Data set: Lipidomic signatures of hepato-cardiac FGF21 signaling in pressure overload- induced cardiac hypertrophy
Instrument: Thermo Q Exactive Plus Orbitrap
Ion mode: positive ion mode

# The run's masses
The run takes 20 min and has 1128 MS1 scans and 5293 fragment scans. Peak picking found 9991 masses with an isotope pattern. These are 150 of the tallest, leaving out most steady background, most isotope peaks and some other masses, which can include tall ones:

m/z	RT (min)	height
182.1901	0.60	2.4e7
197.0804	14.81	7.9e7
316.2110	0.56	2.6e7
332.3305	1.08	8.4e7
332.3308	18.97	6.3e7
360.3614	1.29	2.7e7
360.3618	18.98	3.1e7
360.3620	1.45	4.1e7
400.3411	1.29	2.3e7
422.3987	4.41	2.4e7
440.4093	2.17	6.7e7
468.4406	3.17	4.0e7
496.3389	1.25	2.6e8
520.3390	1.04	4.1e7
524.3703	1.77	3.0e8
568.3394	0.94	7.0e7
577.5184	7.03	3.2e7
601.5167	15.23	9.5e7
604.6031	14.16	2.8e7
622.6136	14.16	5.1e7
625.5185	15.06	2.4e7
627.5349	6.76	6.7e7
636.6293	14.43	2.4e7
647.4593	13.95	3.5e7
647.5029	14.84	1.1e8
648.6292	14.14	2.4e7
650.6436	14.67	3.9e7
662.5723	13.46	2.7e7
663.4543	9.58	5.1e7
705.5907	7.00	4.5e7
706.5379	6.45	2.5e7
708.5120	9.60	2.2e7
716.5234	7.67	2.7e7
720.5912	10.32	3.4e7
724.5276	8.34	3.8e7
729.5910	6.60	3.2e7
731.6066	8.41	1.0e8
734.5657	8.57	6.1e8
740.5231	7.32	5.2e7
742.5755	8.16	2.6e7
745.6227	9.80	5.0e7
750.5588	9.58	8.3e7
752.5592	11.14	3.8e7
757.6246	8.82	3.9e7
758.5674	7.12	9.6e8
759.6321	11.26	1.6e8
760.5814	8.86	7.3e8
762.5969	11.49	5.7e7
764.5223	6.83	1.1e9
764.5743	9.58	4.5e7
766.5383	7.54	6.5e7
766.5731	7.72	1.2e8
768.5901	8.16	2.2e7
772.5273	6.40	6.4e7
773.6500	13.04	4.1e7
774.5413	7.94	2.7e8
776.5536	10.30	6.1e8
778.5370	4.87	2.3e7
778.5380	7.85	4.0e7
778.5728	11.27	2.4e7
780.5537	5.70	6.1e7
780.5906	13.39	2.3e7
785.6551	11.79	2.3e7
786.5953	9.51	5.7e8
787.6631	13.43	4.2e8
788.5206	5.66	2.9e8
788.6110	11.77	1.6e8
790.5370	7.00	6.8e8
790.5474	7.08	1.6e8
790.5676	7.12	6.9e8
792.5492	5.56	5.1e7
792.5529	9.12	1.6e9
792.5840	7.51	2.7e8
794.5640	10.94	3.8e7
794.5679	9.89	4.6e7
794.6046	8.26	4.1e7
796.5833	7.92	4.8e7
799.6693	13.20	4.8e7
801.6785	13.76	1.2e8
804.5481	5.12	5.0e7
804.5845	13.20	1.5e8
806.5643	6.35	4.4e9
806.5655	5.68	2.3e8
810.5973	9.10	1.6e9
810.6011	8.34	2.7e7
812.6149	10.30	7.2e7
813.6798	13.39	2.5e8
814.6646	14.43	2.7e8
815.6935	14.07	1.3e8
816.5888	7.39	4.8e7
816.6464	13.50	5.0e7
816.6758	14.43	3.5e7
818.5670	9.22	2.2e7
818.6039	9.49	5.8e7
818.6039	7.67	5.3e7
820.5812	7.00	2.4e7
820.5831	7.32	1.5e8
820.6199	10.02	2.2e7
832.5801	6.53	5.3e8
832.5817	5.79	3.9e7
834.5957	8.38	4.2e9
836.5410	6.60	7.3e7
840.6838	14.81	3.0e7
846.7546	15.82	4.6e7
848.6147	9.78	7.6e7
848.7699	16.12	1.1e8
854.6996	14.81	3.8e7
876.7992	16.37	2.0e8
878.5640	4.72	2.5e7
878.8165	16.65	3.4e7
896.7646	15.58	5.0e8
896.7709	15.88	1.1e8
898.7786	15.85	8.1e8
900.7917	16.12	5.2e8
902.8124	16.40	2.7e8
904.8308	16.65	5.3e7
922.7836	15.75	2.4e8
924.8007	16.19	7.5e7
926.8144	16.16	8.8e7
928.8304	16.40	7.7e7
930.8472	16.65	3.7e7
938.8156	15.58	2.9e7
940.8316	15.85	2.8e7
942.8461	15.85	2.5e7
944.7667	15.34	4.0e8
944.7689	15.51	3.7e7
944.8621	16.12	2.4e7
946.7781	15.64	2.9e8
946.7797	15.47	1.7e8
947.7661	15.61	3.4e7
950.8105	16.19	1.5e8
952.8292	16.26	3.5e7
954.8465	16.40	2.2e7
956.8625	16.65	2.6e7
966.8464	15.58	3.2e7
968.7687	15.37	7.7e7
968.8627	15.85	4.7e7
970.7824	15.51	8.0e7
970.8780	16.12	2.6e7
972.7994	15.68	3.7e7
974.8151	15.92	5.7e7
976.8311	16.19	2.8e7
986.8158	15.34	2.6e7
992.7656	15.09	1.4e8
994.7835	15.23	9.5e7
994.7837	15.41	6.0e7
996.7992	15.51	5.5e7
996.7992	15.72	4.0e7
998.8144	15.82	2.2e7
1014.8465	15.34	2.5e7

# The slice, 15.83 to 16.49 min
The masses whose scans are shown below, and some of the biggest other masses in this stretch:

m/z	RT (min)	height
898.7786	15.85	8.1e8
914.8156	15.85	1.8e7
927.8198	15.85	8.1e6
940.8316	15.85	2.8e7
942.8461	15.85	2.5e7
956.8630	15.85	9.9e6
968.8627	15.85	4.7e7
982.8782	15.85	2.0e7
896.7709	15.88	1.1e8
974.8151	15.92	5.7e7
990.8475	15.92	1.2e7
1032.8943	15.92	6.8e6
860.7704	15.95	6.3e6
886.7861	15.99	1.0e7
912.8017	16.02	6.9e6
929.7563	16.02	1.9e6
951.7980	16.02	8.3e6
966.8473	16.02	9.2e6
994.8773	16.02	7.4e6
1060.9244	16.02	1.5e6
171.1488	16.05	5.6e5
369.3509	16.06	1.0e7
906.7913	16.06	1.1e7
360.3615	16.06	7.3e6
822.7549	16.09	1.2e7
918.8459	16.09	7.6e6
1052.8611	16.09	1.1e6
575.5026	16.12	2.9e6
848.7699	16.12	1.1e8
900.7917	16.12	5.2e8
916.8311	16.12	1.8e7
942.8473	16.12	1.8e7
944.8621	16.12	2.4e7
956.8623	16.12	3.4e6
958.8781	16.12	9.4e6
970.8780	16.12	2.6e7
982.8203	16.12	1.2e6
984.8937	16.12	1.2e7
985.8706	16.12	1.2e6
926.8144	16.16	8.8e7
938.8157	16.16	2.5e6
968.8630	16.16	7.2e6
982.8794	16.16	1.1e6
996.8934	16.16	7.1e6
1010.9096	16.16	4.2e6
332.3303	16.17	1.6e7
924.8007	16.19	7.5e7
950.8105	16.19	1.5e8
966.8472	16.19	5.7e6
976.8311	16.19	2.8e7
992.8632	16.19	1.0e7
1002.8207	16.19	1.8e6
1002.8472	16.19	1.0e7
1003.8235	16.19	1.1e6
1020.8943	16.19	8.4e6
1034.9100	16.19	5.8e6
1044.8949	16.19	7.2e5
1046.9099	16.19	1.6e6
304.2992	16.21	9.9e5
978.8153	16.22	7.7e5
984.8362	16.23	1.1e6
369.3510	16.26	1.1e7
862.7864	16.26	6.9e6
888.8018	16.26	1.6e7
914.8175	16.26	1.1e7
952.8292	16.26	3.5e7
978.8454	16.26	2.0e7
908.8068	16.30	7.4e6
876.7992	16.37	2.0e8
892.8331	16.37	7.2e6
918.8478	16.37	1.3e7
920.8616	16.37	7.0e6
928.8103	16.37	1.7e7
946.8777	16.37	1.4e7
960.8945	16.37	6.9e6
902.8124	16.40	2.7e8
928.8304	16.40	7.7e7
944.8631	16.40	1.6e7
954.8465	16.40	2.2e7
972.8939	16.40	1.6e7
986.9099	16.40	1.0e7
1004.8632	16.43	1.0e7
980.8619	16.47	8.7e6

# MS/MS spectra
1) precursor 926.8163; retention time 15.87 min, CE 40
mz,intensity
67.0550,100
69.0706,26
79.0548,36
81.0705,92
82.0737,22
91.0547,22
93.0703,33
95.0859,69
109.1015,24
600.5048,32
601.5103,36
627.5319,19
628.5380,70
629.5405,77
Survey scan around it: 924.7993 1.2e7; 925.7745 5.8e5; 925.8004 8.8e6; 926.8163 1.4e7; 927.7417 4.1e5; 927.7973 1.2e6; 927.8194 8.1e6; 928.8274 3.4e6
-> Ion formula probably C57H109NNaO6+. Another ion of the same compound would help confirm this.
Peak formulas, by exact mass:
  m/z 67.0550 C5H7+
  m/z 69.0706 C5H9+
  m/z 79.0548 C6H7+
  m/z 81.0705 C6H9+
  m/z 91.0547 C7H7+
  m/z 93.0703 C7H9+
  m/z 95.0859 C7H11+
  m/z 109.1015 C8H13+
  m/z 627.5319 C39H72NaO4+

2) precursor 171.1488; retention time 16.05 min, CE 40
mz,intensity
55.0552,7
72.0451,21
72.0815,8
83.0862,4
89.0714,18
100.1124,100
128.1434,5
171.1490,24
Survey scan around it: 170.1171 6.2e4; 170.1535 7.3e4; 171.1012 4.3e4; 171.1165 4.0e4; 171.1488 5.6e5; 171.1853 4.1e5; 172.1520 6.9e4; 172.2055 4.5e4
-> C9H19N2O+; most likely C9H18N2O as [M+H]+. No structure assigned.
Possible structures for C9H18N2O [M+H]+ (probability):
  3-amino-N-cyclohexylpropanamide, NCCC(=O)NC1CCCCC1, p=4%
  1-Cyclohexyl-3-ethylurea, CCNC(=O)NC1CCCCC1, p=4%
  2-amino-N-cyclohexylpropanamide, CC(N)C(=O)NC1CCCCC1, p=3%
  none of these, p=89%
Peak formulas, by exact mass:
  m/z 55.0552 C4H7+
  m/z 72.0451 C3H6NO+ (loss of C6H13N)
  m/z 72.0815 C4H10N+ (loss of C5H9NO)
  m/z 83.0862 C6H11+ (loss of C3H8N2O)
  m/z 89.0714 C3H9N2O+ (loss of C6H10)
  m/z 100.1124 C6H14N+ (loss of C3H5NO)
  m/z 128.1434 C8H18N+ (loss of HNCO)
  m/z 171.1490 C9H19N2O+ precursor

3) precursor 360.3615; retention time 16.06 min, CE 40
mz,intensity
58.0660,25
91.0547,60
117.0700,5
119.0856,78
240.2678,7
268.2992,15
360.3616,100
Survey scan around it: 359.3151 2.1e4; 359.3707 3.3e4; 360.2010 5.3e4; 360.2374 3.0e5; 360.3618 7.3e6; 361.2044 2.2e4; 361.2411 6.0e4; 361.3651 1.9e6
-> Composition C25H46N+; not identified further.
Peak formulas, by exact mass:
  m/z 58.0660 C3H8N+
  m/z 91.0547 C7H7+
  m/z 117.0700 C9H9+
  m/z 119.0856 C9H11+
  m/z 268.2992 C18H38N+ (loss of C7H8)
  m/z 360.3616 C25H46N+ precursor

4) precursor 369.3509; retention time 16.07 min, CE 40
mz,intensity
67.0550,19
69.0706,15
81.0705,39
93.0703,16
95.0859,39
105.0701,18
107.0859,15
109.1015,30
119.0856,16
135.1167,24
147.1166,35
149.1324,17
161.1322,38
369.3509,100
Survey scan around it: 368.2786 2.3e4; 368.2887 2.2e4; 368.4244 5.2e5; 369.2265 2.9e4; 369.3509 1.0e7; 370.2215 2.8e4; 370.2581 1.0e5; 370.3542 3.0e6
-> Composition C27H45+; not identified further.
Peak formulas, by exact mass:
  m/z 67.0550 C5H7+
  m/z 69.0706 C5H9+
  m/z 81.0705 C6H9+
  m/z 93.0703 C7H9+
  m/z 95.0859 C7H11+
  m/z 105.0701 C8H9+
  m/z 107.0859 C8H11+
  m/z 109.1015 C8H13+
  m/z 119.0856 C9H11+
  m/z 135.1167 C10H15+
  m/z 147.1166 C11H15+
  m/z 149.1324 C11H17+
  m/z 161.1322 C12H17+
  m/z 369.3509 C27H45+ precursor

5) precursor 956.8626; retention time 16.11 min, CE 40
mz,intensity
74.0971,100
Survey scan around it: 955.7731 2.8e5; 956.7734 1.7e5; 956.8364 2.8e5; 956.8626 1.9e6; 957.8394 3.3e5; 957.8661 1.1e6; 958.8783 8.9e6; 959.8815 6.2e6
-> Composition C61H114NO6+; not identified further.

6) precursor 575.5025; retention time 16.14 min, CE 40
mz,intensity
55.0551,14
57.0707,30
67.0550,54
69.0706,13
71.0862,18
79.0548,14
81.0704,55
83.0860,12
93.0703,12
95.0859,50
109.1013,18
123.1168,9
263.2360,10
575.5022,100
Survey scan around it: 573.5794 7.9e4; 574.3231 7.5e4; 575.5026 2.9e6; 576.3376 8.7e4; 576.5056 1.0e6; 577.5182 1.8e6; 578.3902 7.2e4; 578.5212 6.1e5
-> Composition C37H67O4+; not identified further.
Peak formulas, by exact mass:
  m/z 55.0551 C4H7+
  m/z 57.0707 C4H9+
  m/z 67.0550 C5H7+
  m/z 69.0706 C5H9+
  m/z 71.0862 C5H11+
  m/z 79.0548 C6H7+
  m/z 81.0704 C6H9+
  m/z 83.0860 C6H11+
  m/z 93.0703 C7H9+
  m/z 95.0859 C7H11+
  m/z 109.1013 C8H13+
  m/z 123.1168 C9H15+
  m/z 575.5022 C37H67O4+ precursor

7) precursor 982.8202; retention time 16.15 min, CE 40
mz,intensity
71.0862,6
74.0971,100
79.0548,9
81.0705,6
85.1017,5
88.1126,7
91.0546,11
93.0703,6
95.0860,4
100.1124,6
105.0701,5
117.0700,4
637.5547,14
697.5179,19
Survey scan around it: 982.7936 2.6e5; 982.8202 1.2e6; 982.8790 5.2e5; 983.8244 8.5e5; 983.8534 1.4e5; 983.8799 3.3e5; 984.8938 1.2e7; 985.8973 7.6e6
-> Composition C65H108NO5+; not identified further. Another ion of the same compound would help confirm this.
Peak formulas, by exact mass:
  m/z 71.0862 C5H11+
  m/z 74.0971 C4H12N+
  m/z 79.0548 C6H7+
  m/z 81.0705 C6H9+
  m/z 85.1017 C6H13+
  m/z 88.1126 C5H14N+
  m/z 91.0546 C7H7+
  m/z 93.0703 C7H9+
  m/z 95.0860 C7H11+
  m/z 100.1124 C6H14N+
  m/z 105.0701 C8H9+
  m/z 637.5547 C43H73O3+
  m/z 697.5179 C47H69O4+

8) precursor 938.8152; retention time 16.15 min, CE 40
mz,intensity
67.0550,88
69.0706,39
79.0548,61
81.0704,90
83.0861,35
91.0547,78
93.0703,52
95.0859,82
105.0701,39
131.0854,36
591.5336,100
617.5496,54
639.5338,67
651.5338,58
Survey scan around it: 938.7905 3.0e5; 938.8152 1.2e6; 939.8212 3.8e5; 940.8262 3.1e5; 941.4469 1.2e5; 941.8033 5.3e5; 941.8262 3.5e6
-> C60H108NO6+; most likely C60H104O6 as [M+NH4]+. No structure assigned. Class: Glycerolipids.
Peak formulas, by exact mass:
  m/z 67.0550 C5H7+
  m/z 69.0706 C5H9+
  m/z 79.0548 C6H7+
  m/z 81.0704 C6H9+
  m/z 83.0861 C6H11+
  m/z 91.0547 C7H7+
  m/z 93.0703 C7H9+
  m/z 95.0859 C7H11+
  m/z 105.0701 C8H9+
  m/z 131.0854 C10H11+
  m/z 591.5336 C38H71O4+
  m/z 617.5496 C40H73O4+
  m/z 639.5338 C42H71O4+
  m/z 651.5338 C43H71O4+

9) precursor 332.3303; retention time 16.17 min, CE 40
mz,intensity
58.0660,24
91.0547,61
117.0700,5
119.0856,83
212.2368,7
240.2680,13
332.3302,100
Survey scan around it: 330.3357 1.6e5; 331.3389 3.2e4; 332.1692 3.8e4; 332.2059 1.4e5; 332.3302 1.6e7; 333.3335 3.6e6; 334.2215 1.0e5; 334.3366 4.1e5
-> Ion formula probably C23H42N+.
Peak formulas, by exact mass:
  m/z 58.0660 C3H8N+
  m/z 91.0547 C7H7+
  m/z 117.0700 C9H9+
  m/z 119.0856 C9H11+
  m/z 212.2368 C14H30N+
  m/z 240.2680 C16H34N+ (loss of C7H8)
  m/z 332.3302 C23H42N+ precursor

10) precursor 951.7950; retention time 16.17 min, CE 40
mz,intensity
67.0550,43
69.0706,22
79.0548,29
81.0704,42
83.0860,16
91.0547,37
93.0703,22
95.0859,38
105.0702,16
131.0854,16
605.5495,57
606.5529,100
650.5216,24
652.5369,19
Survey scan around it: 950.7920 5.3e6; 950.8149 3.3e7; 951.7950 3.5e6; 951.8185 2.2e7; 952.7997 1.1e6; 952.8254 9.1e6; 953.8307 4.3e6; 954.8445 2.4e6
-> Small ions: 131.0854 C10H11+, 105.0702 C8H9+, 95.0859 C7H11+, 93.0703 C7H9+, 91.0547 C7H7+, 83.0860 C6H11+, 81.0704 C6H9+, 79.0548 C6H7+, 69.0706 C5H9+, 67.0550 C5H7+. Possible markers: 91.0547 (benzyl or tropylium). The spectrum may be mixed.

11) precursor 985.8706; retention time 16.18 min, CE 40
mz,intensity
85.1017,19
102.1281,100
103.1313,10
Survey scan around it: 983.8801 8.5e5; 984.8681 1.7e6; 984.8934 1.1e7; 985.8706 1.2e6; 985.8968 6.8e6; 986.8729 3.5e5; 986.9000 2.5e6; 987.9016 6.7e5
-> Small ions: 102.1281 C6H16N+, 85.1017 C6H13+. The spectrum may be mixed.

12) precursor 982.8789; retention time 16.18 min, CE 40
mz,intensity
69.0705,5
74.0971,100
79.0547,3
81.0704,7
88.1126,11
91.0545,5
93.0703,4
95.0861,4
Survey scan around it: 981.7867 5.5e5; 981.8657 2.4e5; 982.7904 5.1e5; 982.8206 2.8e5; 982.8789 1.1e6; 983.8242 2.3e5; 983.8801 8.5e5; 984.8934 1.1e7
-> Composition C63H116NO6+; not identified further.
Peak formulas, by exact mass:
  m/z 69.0705 C5H9+
  m/z 81.0704 C6H9+
  m/z 91.0545 C7H7+
  m/z 93.0703 C7H9+
  m/z 95.0861 C7H11+

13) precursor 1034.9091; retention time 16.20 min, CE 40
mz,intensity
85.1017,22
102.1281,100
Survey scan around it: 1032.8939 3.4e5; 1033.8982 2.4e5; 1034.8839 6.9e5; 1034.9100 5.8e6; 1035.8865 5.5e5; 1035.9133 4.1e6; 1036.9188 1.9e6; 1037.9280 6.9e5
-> Ion formula probably C67H120NO6+.
Peak formulas, by exact mass:
  m/z 85.1017 C6H13+

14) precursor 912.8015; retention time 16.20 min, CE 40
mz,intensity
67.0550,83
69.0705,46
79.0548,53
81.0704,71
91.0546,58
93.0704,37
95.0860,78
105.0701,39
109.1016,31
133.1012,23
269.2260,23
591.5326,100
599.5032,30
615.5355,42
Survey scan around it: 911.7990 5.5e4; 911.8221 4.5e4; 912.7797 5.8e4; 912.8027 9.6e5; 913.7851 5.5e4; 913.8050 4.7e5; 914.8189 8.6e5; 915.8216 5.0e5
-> Composition C58H106NO6+; not identified further. Class: Glycerolipids.
Peak formulas, by exact mass:
  m/z 67.0550 C5H7+
  m/z 69.0705 C5H9+
  m/z 79.0548 C6H7+
  m/z 81.0704 C6H9+
  m/z 91.0546 C7H7+
  m/z 93.0704 C7H9+
  m/z 95.0860 C7H11+
  m/z 105.0701 C8H9+
  m/z 109.1016 C8H13+
  m/z 133.1012 C10H13+
  m/z 269.2260 C20H29+
  m/z 599.5032 C39H67O4+
  m/z 615.5355 C40H71O4+

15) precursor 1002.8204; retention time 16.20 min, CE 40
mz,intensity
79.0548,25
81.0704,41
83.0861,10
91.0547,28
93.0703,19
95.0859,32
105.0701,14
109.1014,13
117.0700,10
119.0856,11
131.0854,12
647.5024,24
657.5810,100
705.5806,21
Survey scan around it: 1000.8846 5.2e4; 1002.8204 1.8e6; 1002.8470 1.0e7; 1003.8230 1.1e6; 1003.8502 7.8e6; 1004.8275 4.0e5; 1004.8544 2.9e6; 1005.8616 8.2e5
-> Small ions: 131.0854 C10H11+, 119.0856 C9H11+, 117.0700 C9H9+, 109.1014 C8H13+, 105.0701 C8H9+, 95.0859 C7H11+, 93.0703 C7H9+, 91.0547 C7H7+, 83.0861 C6H11+, 81.0704 C6H9+, 79.0548 C6H7+. Possible markers: 91.0547 (benzyl or tropylium). The spectrum may be mixed.

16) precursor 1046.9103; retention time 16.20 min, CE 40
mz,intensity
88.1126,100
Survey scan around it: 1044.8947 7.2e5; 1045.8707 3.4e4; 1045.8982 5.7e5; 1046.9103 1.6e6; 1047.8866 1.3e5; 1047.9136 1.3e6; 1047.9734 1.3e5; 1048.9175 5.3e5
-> Ion formula probably C68H120NO6+. Class: Glycerolipids.

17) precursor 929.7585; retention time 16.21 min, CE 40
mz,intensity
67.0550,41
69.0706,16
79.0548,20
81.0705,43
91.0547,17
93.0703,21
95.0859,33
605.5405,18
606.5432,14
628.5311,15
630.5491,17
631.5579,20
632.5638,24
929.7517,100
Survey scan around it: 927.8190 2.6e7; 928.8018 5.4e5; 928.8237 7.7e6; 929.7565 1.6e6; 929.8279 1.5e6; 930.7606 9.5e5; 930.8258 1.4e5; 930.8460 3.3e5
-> Small ions: 95.0859 C7H11+, 93.0703 C7H9+, 91.0547 C7H7+, 81.0705 C6H9+, 79.0548 C6H7+, 69.0706 C5H9+, 67.0550 C5H7+. Possible markers: 91.0547 (benzyl or tropylium). The spectrum may be mixed.

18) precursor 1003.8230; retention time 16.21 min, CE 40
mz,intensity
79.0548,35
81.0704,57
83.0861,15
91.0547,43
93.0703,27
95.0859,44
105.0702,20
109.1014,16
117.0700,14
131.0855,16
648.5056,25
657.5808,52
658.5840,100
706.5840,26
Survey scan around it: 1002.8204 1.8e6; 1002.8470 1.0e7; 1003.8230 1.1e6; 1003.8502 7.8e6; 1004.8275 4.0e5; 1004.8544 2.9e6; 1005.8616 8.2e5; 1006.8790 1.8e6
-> Small ions: 131.0855 C10H11+, 117.0700 C9H9+, 109.1014 C8H13+, 105.0702 C8H9+, 95.0859 C7H11+, 93.0703 C7H9+, 91.0547 C7H7+, 83.0861 C6H11+, 81.0704 C6H9+, 79.0548 C6H7+. Possible markers: 91.0547 (benzyl or tropylium). The spectrum may be mixed.

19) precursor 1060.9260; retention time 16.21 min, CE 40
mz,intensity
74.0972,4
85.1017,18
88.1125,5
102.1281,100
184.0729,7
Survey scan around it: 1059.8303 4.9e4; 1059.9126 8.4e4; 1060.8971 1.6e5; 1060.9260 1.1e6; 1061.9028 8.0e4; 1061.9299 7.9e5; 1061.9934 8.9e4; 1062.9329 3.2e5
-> Ion formula probably C69H122NO6+. The call may need more than this one scan.
Peak formulas, by exact mass:
  m/z 85.1017 C6H13+

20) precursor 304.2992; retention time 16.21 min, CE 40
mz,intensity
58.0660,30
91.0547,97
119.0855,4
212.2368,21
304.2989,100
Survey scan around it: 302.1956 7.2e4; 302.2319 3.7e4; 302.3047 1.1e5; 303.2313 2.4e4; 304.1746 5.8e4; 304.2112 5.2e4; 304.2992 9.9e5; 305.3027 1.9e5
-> Benzododecinium, CCCCCCCCCCCC[N+](C)(C)Cc1ccccc1 or a close isomer (C21H38N, [M]+).
Peak formulas, by exact mass:
  m/z 58.0660 C3H8N+
  m/z 91.0547 C7H7+
  m/z 212.2368 C14H30N+ (loss of C7H8)
  m/z 304.2989 C21H38N+ precursor

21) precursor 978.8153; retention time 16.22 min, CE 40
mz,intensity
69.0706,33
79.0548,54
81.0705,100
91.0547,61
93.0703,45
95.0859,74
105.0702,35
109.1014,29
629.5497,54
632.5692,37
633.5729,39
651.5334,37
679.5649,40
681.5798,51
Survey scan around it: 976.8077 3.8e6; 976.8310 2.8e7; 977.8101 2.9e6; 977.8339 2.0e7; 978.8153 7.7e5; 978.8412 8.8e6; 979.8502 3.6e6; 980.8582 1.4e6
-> Small ions: 109.1014 C8H13+, 105.0702 C8H9+, 95.0859 C7H11+, 93.0703 C7H9+, 91.0547 C7H7+, 81.0705 C6H9+, 79.0548 C6H7+, 69.0706 C5H9+. Possible markers: 91.0547 (benzyl or tropylium). The spectrum may be mixed.

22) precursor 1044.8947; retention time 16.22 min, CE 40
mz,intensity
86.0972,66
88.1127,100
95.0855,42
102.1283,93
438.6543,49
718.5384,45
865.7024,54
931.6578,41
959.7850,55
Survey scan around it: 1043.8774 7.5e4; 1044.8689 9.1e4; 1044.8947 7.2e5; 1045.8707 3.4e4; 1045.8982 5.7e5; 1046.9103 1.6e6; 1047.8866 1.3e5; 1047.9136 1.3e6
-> Ion formula probably C68H118NO6+. Class: Glycerolipids.
Peak formulas, by exact mass:
  m/z 95.0855 C7H11+
  m/z 718.5384 C46H72NO5+

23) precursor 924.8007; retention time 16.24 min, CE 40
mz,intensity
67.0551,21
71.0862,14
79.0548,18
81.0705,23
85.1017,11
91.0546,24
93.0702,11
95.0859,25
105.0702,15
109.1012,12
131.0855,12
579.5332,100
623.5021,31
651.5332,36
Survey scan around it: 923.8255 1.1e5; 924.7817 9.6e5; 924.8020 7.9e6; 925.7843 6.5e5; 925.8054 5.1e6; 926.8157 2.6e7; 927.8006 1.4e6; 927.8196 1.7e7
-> Lipid: TG 56:6 (C59H102O6, [M+NH4]+).
Peak formulas, by exact mass:
  m/z 67.0551 C5H7+
  m/z 71.0862 C5H11+
  m/z 79.0548 C6H7+
  m/z 81.0705 C6H9+
  m/z 85.1017 C6H13+
  m/z 91.0546 C7H7+
  m/z 93.0702 C7H9+
  m/z 95.0859 C7H11+
  m/z 105.0702 C8H9+
  m/z 109.1012 C8H13+
  m/z 131.0855 C10H11+
  m/z 579.5332 C37H71O4+
  m/z 623.5021 C41H67O4+
  m/z 651.5332 C43H71O4+

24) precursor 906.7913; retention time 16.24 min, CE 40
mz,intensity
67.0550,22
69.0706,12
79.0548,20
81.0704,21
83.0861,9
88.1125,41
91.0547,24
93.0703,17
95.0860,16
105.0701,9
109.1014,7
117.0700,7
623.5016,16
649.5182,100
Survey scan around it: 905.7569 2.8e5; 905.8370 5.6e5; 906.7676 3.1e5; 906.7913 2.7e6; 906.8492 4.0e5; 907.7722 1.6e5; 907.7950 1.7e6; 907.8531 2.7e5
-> Composition C59H104NO5+; not identified further. Another ion of the same compound would help confirm this.
Peak formulas, by exact mass:
  m/z 67.0550 C5H7+
  m/z 69.0706 C5H9+
  m/z 79.0548 C6H7+
  m/z 81.0704 C6H9+
  m/z 83.0861 C6H11+
  m/z 88.1125 C5H14N+
  m/z 91.0547 C7H7+
  m/z 93.0703 C7H9+
  m/z 95.0860 C7H11+
  m/z 105.0701 C8H9+
  m/z 109.1014 C8H13+
  m/z 117.0700 C9H9+
  m/z 623.5016 C41H67O4+
  m/z 649.5182 C43H69O4+

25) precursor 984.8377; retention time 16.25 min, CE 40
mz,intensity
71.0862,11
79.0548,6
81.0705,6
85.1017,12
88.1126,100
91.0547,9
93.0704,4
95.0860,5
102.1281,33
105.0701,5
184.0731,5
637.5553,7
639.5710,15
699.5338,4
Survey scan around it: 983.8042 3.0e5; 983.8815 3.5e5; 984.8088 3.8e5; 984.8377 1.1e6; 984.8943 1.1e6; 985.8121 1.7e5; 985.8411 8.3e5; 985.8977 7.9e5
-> Ion formula probably C60H115KNO6+. Another ion of the same compound would help confirm this. The spectrum may be mixed.
Peak formulas, by exact mass:
  m/z 71.0862 C5H11+
  m/z 79.0548 C6H7+
  m/z 81.0705 C6H9+
  m/z 85.1017 C6H13+
  m/z 88.1126 C5H14N+
  m/z 91.0547 C7H7+
  m/z 93.0704 C7H9+
  m/z 95.0860 C7H11+
  m/z 102.1281 C6H16N+
  m/z 105.0701 C8H9+
  m/z 637.5553 C38H78KO4+

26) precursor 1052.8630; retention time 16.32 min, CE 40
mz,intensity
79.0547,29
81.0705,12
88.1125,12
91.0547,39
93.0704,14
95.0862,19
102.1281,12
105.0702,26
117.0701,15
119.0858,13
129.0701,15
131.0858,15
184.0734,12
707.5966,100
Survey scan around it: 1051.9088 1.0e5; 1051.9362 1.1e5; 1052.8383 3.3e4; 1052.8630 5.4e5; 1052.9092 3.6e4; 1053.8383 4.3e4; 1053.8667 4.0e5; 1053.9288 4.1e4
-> Composition C69H114NO6+; not identified further.
Peak formulas, by exact mass:
  m/z 79.0547 C6H7+
  m/z 81.0705 C6H9+
  m/z 91.0547 C7H7+
  m/z 93.0704 C7H9+
  m/z 95.0862 C7H11+
  m/z 105.0702 C8H9+
  m/z 117.0701 C9H9+
  m/z 119.0858 C9H11+
  m/z 129.0701 C10H9+
  m/z 131.0858 C10H11+
  m/z 707.5966 C47H79O4+

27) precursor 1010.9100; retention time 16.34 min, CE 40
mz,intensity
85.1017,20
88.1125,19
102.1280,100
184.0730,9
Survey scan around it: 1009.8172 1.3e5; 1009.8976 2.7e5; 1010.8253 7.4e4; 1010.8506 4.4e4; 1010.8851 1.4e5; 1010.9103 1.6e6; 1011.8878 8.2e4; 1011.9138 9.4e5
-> Composition C65H120NO6+; not identified further. Class: Glycerolipids. This scan alone may not settle the call.
Peak formulas, by exact mass:
  m/z 85.1017 C6H13+

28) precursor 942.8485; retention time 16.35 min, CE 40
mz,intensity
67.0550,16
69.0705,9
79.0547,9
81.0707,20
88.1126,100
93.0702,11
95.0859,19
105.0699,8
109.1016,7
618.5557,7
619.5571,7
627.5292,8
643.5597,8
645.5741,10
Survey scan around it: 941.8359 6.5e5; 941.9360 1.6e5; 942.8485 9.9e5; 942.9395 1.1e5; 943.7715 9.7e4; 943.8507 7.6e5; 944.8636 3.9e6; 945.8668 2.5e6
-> Composition C60H112NO6+; not identified further.
Peak formulas, by exact mass:
  m/z 67.0550 C5H7+
  m/z 69.0705 C5H9+
  m/z 79.0547 C6H7+
  m/z 81.0707 C6H9+
  m/z 93.0702 C7H9+
  m/z 95.0859 C7H11+
  m/z 105.0699 C8H9+
  m/z 109.1016 C8H13+

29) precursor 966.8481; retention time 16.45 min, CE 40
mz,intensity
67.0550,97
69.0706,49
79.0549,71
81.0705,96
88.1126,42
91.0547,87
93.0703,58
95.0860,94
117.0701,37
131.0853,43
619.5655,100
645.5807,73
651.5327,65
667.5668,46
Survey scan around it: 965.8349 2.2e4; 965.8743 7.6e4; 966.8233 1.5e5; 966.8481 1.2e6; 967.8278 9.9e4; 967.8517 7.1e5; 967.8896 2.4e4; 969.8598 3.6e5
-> Composition C62H112NO6+; not identified further. Class: Glycerolipids.
Peak formulas, by exact mass:
  m/z 67.0550 C5H7+
  m/z 69.0706 C5H9+
  m/z 79.0549 C6H7+
  m/z 81.0705 C6H9+
  m/z 91.0547 C7H7+
  m/z 93.0703 C7H9+
  m/z 95.0860 C7H11+
  m/z 117.0701 C9H9+
  m/z 131.0853 C10H11+
  m/z 619.5655 C40H75O4+
  m/z 645.5807 C42H77O4+
  m/z 651.5327 C43H71O4+
  m/z 667.5668 C44H75O4+

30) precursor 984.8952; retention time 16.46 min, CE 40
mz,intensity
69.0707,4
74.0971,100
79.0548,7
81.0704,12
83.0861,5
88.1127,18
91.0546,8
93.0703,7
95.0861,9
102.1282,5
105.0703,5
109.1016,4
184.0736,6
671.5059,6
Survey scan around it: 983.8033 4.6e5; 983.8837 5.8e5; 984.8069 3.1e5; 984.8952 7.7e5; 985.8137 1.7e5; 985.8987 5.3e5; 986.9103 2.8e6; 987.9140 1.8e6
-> Composition C63H118NO6+; not identified further.
Peak formulas, by exact mass:
  m/z 69.0707 C5H9+
  m/z 79.0548 C6H7+
  m/z 81.0704 C6H9+
  m/z 83.0861 C6H11+
  m/z 91.0546 C7H7+
  m/z 93.0703 C7H9+
  m/z 95.0861 C7H11+
  m/z 105.0703 C8H9+
  m/z 109.1016 C8H13+

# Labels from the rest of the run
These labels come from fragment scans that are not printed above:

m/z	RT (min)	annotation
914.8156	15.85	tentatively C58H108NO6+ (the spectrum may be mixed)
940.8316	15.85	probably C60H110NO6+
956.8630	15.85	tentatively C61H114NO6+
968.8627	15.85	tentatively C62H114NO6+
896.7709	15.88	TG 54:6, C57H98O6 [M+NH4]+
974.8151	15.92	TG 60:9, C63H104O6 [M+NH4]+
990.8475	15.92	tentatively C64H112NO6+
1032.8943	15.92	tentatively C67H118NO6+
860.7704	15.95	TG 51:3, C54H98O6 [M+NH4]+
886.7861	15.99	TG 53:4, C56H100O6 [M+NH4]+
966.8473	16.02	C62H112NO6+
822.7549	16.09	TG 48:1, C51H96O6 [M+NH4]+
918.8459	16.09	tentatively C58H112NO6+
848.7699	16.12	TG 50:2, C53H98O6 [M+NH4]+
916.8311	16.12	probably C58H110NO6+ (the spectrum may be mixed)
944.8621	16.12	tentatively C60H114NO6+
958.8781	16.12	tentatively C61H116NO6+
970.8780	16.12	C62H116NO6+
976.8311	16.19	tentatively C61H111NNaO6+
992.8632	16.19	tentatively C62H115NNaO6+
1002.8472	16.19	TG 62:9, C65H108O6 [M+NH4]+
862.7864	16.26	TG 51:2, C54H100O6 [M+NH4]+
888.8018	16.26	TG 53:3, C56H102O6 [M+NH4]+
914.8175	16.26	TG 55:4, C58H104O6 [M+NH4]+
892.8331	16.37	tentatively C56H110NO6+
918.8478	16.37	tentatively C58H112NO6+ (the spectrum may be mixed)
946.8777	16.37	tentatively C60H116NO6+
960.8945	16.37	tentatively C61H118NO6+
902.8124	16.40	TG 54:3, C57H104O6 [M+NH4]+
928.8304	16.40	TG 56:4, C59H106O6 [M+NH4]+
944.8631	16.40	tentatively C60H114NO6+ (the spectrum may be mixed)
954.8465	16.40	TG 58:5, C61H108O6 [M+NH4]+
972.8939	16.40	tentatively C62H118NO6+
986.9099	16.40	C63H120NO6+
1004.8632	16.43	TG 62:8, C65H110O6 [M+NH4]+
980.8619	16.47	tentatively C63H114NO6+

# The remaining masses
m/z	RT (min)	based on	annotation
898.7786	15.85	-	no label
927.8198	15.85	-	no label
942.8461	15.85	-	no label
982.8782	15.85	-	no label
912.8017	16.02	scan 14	C58H106NO6+
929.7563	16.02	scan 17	no label
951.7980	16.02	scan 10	no label
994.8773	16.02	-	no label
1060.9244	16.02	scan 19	tentatively C69H122NO6+
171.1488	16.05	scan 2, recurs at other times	probably C9H18N2O [M+H]+ (perhaps background, or a peak's tail)
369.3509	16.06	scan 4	C27H45+
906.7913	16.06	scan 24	probably C59H104NO5+
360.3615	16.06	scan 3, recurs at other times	C25H46N+ (perhaps background, or a peak's tail)
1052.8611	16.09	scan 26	C69H114NO6+
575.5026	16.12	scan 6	C37H67O4+
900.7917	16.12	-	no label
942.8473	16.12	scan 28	C60H112NO6+
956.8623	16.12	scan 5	C61H114NO6+
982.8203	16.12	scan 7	probably C65H108NO5+
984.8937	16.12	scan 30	C63H118NO6+
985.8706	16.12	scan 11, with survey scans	probably an isotope peak of 984.8679
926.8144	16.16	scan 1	tentatively C57H109NNaO6+
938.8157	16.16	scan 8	probably C60H104O6 [M+NH4]+
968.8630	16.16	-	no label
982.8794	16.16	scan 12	C63H116NO6+
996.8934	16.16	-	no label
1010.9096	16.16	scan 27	probably C65H120NO6+
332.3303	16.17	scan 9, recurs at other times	tentatively C23H42N+ (perhaps background, or a peak's tail)
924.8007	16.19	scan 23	TG 56:6, C59H102O6 [M+NH4]+
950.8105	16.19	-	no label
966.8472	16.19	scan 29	C62H112NO6+
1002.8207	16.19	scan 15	no label
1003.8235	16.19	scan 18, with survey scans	probably an isotope peak of 1002.8207
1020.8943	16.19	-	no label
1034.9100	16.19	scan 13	tentatively C67H120NO6+
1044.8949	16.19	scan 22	tentatively C68H118NO6+
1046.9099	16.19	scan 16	tentatively C68H120NO6+
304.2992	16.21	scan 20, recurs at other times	Benzododecinium or an isomer, C21H38N [M]+, usually a lab contaminant (perhaps background, or a peak's tail)
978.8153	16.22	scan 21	no label
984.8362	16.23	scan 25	tentatively C60H115KNO6+ (the spectrum may be mixed)
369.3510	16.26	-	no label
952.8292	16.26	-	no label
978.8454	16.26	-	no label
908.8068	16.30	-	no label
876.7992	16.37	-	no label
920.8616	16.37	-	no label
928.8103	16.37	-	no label